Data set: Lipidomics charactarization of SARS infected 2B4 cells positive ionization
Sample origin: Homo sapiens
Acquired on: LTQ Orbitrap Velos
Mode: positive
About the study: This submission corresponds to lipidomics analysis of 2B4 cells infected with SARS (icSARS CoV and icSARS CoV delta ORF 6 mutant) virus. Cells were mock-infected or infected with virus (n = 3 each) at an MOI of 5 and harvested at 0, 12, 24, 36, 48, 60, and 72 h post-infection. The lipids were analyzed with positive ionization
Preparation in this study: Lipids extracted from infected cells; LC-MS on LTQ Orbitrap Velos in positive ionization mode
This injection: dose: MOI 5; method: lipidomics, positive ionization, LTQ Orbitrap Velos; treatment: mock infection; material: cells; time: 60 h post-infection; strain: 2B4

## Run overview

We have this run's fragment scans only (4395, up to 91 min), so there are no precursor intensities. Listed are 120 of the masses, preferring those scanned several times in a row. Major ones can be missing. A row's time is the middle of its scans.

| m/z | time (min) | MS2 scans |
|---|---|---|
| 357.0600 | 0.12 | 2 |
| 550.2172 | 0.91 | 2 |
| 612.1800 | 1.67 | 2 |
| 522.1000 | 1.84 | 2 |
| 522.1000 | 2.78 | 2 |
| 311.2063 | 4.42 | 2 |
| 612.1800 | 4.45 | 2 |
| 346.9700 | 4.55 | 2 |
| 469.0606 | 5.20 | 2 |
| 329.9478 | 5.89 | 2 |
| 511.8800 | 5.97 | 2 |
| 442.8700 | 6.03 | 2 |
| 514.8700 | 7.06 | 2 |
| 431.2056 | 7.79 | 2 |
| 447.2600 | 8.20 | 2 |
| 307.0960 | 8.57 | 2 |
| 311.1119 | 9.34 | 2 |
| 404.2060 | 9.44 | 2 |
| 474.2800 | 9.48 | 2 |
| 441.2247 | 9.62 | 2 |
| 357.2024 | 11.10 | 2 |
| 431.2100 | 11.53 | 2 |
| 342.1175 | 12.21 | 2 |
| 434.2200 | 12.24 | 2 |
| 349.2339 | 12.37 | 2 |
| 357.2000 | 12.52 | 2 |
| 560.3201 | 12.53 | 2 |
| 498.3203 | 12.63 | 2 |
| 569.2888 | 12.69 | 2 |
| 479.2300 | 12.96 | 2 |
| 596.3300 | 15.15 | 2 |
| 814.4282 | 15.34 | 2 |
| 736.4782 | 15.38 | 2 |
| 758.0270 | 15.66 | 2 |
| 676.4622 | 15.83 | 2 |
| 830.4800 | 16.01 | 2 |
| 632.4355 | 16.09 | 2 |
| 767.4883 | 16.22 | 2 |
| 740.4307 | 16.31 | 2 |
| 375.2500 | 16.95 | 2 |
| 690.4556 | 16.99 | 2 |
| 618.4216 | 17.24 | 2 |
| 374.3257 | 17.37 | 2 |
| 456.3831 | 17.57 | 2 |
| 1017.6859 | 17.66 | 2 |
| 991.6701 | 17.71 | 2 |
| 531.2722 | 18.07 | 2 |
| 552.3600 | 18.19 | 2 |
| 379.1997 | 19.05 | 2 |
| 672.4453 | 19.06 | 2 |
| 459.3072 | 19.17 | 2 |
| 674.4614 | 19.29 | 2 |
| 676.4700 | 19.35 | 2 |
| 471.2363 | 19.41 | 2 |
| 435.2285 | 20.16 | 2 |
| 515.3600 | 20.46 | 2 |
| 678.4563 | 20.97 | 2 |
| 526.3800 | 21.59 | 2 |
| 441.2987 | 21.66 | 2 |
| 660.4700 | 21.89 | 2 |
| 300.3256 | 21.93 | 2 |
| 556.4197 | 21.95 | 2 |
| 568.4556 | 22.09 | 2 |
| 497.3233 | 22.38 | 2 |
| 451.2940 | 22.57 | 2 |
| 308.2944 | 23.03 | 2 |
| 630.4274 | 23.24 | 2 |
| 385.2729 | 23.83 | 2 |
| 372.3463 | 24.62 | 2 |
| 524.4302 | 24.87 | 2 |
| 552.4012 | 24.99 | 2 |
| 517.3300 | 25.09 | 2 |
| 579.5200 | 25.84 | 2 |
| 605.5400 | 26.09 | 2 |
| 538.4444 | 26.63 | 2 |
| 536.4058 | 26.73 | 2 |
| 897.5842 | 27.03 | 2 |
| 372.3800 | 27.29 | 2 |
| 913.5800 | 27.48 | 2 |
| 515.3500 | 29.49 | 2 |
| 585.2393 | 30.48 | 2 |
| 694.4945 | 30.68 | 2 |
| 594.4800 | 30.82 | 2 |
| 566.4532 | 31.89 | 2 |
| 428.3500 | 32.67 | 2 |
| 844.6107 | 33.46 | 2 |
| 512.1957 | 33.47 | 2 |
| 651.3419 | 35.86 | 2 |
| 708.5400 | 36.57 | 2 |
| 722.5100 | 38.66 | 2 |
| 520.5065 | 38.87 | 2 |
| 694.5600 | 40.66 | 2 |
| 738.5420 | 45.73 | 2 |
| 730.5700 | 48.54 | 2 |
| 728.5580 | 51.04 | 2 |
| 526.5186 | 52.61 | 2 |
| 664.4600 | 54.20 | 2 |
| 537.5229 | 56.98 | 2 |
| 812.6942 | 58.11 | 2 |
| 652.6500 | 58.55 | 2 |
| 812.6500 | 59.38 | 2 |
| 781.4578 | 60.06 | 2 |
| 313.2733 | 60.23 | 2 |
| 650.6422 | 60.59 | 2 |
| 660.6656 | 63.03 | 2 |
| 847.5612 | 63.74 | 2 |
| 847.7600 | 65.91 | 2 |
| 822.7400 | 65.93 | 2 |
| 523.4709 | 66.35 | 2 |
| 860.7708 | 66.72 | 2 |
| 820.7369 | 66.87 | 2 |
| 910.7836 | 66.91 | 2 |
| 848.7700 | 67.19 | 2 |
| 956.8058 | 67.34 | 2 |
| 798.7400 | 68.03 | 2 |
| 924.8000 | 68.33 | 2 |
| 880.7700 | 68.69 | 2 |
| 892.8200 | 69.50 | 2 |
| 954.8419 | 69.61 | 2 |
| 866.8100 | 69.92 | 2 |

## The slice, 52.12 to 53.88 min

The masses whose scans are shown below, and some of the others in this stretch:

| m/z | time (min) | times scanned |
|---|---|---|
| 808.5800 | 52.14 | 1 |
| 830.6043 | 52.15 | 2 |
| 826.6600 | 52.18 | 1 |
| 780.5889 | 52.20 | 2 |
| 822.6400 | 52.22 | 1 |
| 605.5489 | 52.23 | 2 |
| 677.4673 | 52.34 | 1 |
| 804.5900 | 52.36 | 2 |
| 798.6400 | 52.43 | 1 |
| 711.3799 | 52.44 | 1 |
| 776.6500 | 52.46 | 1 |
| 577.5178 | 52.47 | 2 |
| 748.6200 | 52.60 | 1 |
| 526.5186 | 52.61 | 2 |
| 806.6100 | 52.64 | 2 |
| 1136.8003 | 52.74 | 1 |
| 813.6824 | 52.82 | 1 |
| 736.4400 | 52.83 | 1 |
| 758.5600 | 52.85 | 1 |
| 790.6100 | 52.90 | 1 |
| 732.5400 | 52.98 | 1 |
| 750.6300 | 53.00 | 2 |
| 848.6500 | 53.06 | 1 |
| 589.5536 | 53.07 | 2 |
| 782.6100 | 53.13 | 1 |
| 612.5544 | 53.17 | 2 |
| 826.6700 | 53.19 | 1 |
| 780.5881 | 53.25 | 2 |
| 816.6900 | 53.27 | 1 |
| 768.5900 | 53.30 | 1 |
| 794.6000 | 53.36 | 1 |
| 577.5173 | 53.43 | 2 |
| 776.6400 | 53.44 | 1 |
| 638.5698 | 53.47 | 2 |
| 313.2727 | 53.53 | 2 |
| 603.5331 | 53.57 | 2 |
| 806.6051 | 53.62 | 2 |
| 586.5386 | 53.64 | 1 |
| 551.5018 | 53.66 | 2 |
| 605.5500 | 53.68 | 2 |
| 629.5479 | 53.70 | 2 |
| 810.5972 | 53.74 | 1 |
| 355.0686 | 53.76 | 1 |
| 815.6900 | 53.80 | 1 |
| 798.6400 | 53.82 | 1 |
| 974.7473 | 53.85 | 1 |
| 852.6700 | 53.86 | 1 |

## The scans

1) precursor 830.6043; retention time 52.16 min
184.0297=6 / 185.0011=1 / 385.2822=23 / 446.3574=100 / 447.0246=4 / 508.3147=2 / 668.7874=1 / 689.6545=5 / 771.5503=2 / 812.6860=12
The ion is C49H85NO7P+. This scan alone may not settle the call.

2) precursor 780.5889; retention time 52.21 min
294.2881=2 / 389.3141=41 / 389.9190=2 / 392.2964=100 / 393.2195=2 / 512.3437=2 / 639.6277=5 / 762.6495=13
The ion is C45H83NO7P+. Estimated probability 0.99. Class: Glycerophospholipids.
Peak formulas, by exact mass:
- 392.2964 C27H38NO+

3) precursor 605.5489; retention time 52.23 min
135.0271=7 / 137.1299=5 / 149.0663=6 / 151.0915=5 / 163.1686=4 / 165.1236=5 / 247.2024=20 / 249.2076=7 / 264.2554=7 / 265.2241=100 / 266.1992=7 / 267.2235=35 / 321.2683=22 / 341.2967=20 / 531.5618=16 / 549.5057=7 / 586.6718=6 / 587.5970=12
The ion is C39H73O4+. This scan alone may not settle the call. Some main peaks are unassigned, so the spectrum may be mixed.

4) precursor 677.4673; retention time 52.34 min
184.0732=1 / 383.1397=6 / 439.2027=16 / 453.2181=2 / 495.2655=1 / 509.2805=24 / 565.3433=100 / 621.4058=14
Best ion formula, uncertain: C43H66O4P+. Estimated probability 0.52.
Peak formulas, by exact mass:
- 621.4058 C39H58O4P+ (loss of C4H8)
- 565.3433 C35H50O4P+
- 509.2805 C31H42O4P+
- 439.2027 C26H32O4P+
- 383.1397 C22H24O4P+

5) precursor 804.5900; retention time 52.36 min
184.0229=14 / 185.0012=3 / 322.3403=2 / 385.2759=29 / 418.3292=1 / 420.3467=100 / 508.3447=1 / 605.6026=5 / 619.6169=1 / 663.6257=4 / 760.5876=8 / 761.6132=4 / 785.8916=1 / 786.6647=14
Best ion formula, uncertain: C47H83NO7P+. Estimated probability 0.88. Class: Glycerophospholipids. This scan alone may not settle the call.
Peak formulas, by exact mass:
- 605.6026 C44H77+
- 420.3467 C26H46NO3+
- 385.2759 C28H35N+•

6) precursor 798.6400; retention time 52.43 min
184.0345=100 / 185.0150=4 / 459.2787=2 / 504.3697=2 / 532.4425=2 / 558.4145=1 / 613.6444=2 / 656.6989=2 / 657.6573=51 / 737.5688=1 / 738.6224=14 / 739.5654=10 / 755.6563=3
Neutral losses: C3H9N to 739.5654, C2H4O2 to 738.6224. No confident formula. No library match.

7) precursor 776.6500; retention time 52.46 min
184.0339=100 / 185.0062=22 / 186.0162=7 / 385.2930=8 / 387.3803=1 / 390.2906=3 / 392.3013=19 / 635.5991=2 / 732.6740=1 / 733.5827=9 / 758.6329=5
Best ion formula, uncertain: C44H91NO7P+. This scan alone may not settle the call. Some main peaks are unassigned, so the spectrum may be mixed.

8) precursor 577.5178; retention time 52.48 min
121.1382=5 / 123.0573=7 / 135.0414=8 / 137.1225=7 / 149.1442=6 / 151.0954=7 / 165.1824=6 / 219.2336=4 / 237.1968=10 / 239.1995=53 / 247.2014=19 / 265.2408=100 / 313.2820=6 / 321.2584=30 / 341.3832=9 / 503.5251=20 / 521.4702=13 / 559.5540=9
The ion is C37H69O4+. This scan alone may not settle the call.

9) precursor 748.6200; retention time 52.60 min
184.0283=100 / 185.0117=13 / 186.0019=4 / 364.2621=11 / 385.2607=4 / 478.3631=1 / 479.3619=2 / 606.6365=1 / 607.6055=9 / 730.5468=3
The ion is C42H87NO7P+. This scan alone may not settle the call. Estimated probability 0.95.
Peak formulas, by exact mass:
- 184.0283 C8H9O3P+•

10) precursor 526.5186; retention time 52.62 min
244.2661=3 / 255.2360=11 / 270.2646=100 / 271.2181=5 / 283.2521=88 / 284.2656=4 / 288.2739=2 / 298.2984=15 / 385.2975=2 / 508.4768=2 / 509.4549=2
The ion is C33H68NO3+. This scan alone may not settle the call.

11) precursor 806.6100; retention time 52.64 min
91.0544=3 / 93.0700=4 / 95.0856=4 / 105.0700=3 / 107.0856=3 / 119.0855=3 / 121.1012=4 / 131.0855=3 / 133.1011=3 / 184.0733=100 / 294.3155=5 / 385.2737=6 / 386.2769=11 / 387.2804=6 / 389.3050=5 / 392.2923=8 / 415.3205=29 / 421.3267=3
Best ion formula, uncertain: C47H85NO7P+. Estimated probability 0.69.
Peak formulas, by exact mass:
- 415.3205 C27H43O3+
- 389.3050 C25H41O3+
- 385.2737 C25H37O3+
- 294.3155 C20H40N+
- 184.0733 C5H15NO4P+
- 95.0856 C7H11+
- 93.0700 C7H9+

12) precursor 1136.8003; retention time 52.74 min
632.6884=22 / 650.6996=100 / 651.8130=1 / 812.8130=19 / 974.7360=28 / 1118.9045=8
Best ion formula, uncertain: C60H114NO18+. This scan alone may not settle the call.

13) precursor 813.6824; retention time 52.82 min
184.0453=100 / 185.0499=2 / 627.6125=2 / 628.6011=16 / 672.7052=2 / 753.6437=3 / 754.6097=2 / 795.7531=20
Best ion formula, uncertain: C47H94N2O6P+. This scan alone may not settle the call.

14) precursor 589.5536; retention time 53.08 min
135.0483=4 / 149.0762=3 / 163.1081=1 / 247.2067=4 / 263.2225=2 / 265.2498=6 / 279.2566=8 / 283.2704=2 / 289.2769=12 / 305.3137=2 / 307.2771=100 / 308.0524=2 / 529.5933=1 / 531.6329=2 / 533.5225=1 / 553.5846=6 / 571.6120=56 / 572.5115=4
The ion is C39H73O3+. This scan alone may not settle the call. Some main peaks are unassigned, so the spectrum may be mixed.

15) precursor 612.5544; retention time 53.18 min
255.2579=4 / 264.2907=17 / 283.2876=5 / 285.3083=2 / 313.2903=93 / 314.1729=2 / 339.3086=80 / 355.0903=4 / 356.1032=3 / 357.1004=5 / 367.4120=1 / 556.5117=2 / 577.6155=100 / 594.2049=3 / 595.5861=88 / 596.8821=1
Best ion formula, uncertain: C37H74NO5+.

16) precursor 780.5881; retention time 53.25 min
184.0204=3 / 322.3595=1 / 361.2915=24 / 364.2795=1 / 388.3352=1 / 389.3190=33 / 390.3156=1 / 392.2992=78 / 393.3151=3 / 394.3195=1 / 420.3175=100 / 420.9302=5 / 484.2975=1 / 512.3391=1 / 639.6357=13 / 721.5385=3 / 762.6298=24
Best ion formula, uncertain: C45H83NO7P+. This scan alone may not settle the call.

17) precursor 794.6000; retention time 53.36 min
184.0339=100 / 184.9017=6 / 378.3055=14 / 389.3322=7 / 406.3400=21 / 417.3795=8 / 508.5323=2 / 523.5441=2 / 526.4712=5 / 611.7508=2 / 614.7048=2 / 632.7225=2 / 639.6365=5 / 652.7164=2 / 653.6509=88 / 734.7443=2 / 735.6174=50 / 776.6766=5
Best ion formula, uncertain: C46H85NO7P+.

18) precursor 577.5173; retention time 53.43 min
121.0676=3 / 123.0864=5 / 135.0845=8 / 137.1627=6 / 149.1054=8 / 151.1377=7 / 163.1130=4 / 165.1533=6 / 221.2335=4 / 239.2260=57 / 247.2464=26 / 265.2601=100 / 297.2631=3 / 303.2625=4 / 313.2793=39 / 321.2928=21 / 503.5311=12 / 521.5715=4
Best ion formula, uncertain: C37H69O4+. Some main peaks are unassigned, so the spectrum may be mixed.

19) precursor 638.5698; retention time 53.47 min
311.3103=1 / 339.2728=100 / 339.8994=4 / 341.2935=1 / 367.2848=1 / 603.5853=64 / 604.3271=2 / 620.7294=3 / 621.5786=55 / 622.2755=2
Best ion formula, uncertain: C39H76NO5+. This scan alone may not settle the call. Some main peaks are unassigned, so the spectrum may be mixed.

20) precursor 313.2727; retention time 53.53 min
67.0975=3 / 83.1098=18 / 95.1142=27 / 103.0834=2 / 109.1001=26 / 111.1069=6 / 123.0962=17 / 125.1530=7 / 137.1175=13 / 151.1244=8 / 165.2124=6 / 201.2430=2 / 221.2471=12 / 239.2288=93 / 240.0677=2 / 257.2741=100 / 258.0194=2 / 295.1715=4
The ion is C19H37O3+. This scan alone may not settle the call. Some main peaks are unassigned, so the spectrum may be mixed.

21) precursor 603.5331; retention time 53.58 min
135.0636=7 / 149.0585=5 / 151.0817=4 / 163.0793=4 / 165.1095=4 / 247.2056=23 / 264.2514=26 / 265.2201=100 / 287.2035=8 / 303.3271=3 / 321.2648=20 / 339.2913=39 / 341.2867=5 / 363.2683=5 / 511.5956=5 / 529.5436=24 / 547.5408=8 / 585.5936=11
Best ion formula, uncertain: C39H71O4+. Some main peaks are unassigned, so the spectrum may be mixed.

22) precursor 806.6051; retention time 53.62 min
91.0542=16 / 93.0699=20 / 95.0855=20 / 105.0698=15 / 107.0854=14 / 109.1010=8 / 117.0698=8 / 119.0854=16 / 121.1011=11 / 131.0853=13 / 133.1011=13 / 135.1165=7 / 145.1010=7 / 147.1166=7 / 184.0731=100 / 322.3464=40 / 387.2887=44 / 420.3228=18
The ion is C47H85NO7P+. Estimated probability 0.93.
Peak formulas, by exact mass:
- 420.3228 C22H47NO4P+
- 387.2887 C25H39O3+
- 322.3464 C22H44N+
- 184.0731 C5H15NO4P+
- 147.1166 C11H15+
- 145.1010 C11H13+
- 135.1165 C10H15+
- 133.1011 C10H13+
- 131.0853 C10H11+
- 121.1011 C9H13+
- 119.0854 C9H11+
- 117.0698 C9H9+
- 109.1010 C8H13+
- 107.0854 C8H11+
- 105.0698 C8H9+
- 95.0855 C7H11+
- 93.0699 C7H9+
- 91.0542 C7H7+

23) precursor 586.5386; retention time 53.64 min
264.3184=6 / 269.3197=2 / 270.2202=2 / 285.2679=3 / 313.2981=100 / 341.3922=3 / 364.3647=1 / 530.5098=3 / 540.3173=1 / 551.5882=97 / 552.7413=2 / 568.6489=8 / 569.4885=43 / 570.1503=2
The ion is C35H72NO5+. Some main peaks are unassigned, so the spectrum may be mixed.

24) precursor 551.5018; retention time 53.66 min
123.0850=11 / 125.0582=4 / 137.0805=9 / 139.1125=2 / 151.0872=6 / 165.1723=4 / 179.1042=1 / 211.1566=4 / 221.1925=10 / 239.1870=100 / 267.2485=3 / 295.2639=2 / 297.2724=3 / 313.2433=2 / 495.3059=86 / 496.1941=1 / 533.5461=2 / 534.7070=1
The ion is C35H67O4+. This scan alone may not settle the call.

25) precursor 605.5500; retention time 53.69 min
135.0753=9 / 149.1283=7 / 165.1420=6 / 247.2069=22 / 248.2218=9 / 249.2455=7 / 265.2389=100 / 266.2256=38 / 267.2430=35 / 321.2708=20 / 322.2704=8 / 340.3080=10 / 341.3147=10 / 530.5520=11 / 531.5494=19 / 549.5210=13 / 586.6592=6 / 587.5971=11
Best ion formula, uncertain: C39H73O4+.

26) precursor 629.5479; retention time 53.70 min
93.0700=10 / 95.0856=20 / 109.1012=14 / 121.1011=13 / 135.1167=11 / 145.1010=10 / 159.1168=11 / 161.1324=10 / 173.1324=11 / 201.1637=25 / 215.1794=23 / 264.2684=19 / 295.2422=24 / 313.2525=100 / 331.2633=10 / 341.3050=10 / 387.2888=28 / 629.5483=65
The ion is C41H73O4+. Estimated probability 1.00.
Peak formulas, by exact mass:
- 629.5483 precursor
- 387.2888 C25H39O3+
- 341.3050 C21H41O3+
- 331.2633 C22H35O2+
- 313.2525 C22H33O+
- 295.2422 C22H31+
- 215.1794 C16H23+
- 201.1637 C15H21+
- 173.1324 C13H17+
- 161.1324 C12H17+
- 159.1168 C12H15+
- 145.1010 C11H13+
- 135.1167 C10H15+
- 121.1011 C9H13+
- 109.1012 C8H13+
- 95.0856 C7H11+
- 93.0700 C7H9+

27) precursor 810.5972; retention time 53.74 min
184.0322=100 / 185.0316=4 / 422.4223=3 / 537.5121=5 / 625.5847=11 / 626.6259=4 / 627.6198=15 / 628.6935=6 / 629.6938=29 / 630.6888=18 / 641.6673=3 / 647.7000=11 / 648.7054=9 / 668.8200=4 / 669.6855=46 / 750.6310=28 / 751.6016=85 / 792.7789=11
Best ion formula, uncertain: C46H85NO8P+.

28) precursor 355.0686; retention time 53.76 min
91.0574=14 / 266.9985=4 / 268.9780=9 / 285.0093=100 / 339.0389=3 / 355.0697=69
Reads as siloxane background ion. Estimated probability 0.95.

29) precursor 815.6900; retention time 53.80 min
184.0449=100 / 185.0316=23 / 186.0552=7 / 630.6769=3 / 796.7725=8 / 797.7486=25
Best ion formula, uncertain: C51H92NO6+. What was isolated is the M+1 isotope of that ion.

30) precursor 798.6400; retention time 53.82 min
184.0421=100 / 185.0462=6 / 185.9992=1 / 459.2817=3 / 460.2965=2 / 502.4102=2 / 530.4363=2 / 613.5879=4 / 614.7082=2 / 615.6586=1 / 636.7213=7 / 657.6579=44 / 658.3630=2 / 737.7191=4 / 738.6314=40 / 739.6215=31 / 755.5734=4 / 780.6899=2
Best ion formula, uncertain: C46H89NO7P+. This scan alone may not settle the call.

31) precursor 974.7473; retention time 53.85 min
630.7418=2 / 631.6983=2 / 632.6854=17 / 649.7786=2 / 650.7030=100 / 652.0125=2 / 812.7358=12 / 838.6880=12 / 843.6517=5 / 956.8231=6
Best ion formula, uncertain: C54H104NO13+. This scan alone may not settle the call.

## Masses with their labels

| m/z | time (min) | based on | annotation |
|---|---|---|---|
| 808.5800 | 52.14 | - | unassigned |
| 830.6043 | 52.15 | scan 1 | probably C49H85NO7P+ |
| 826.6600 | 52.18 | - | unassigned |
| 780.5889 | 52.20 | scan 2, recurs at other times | C45H83NO7P+ (perhaps background, or a peak's tail) |
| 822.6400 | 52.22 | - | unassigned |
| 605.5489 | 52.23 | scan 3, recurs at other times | probably C39H73O4+ (the spectrum may be mixed) (perhaps background, or a peak's tail) |
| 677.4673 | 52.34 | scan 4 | tentatively C43H66O4P+ |
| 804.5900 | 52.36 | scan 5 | tentatively C47H83NO7P+ |
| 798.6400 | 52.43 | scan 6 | unassigned |
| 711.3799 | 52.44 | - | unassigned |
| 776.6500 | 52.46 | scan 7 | tentatively C44H91NO7P+ (the spectrum may be mixed) |
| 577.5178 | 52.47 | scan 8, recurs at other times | probably C37H69O4+ (perhaps background, or a peak's tail) |
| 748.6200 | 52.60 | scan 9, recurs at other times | probably C42H87NO7P+ (perhaps background, or a peak's tail) |
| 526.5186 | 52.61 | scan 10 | probably C33H68NO3+ |
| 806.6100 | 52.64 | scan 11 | tentatively C47H85NO7P+ |
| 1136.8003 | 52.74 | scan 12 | tentatively C60H114NO18+ |
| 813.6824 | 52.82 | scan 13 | tentatively C47H94N2O6P+ |
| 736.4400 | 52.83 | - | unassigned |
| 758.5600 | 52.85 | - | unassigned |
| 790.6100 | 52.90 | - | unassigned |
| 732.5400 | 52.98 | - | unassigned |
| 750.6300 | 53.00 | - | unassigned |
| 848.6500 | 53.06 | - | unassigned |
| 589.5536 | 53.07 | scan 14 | probably C39H73O3+ (the spectrum may be mixed) |
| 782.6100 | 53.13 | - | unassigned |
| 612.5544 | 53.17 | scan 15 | tentatively C37H74NO5+ |
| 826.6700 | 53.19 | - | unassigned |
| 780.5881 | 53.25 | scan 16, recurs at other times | tentatively C45H83NO7P+ (perhaps background, or a peak's tail) |
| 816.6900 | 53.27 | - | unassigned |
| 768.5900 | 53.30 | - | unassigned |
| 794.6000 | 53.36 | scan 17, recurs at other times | tentatively C46H85NO7P+ (perhaps background, or a peak's tail) |
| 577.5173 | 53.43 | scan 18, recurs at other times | tentatively C37H69O4+ (the spectrum may be mixed) (perhaps background, or a peak's tail) |
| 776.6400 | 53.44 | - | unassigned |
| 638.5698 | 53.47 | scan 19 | tentatively C39H76NO5+ (the spectrum may be mixed) |
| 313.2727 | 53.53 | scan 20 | probably C19H37O3+ (the spectrum may be mixed) |
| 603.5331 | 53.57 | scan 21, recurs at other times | tentatively C39H71O4+ (the spectrum may be mixed) (perhaps background, or a peak's tail) |
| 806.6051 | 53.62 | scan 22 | C47H85NO7P+ |
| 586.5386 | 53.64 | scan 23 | probably C35H72NO5+ (the spectrum may be mixed) |
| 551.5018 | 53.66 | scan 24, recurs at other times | probably C35H67O4+ (perhaps background, or a peak's tail) |
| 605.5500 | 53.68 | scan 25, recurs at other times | tentatively C39H73O4+ (perhaps background, or a peak's tail) |
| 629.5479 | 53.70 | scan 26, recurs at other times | C41H73O4+ (perhaps background, or a peak's tail) |
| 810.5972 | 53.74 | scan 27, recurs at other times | tentatively C46H85NO8P+ (perhaps background, or a peak's tail) |
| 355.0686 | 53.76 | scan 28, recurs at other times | probably a siloxane background ion (perhaps background, or a peak's tail) |
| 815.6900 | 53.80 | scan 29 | perhaps an isotope peak of C51H92NO6+ |
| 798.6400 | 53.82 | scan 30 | tentatively C46H89NO7P+ |
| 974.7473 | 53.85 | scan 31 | tentatively C54H104NO13+ |
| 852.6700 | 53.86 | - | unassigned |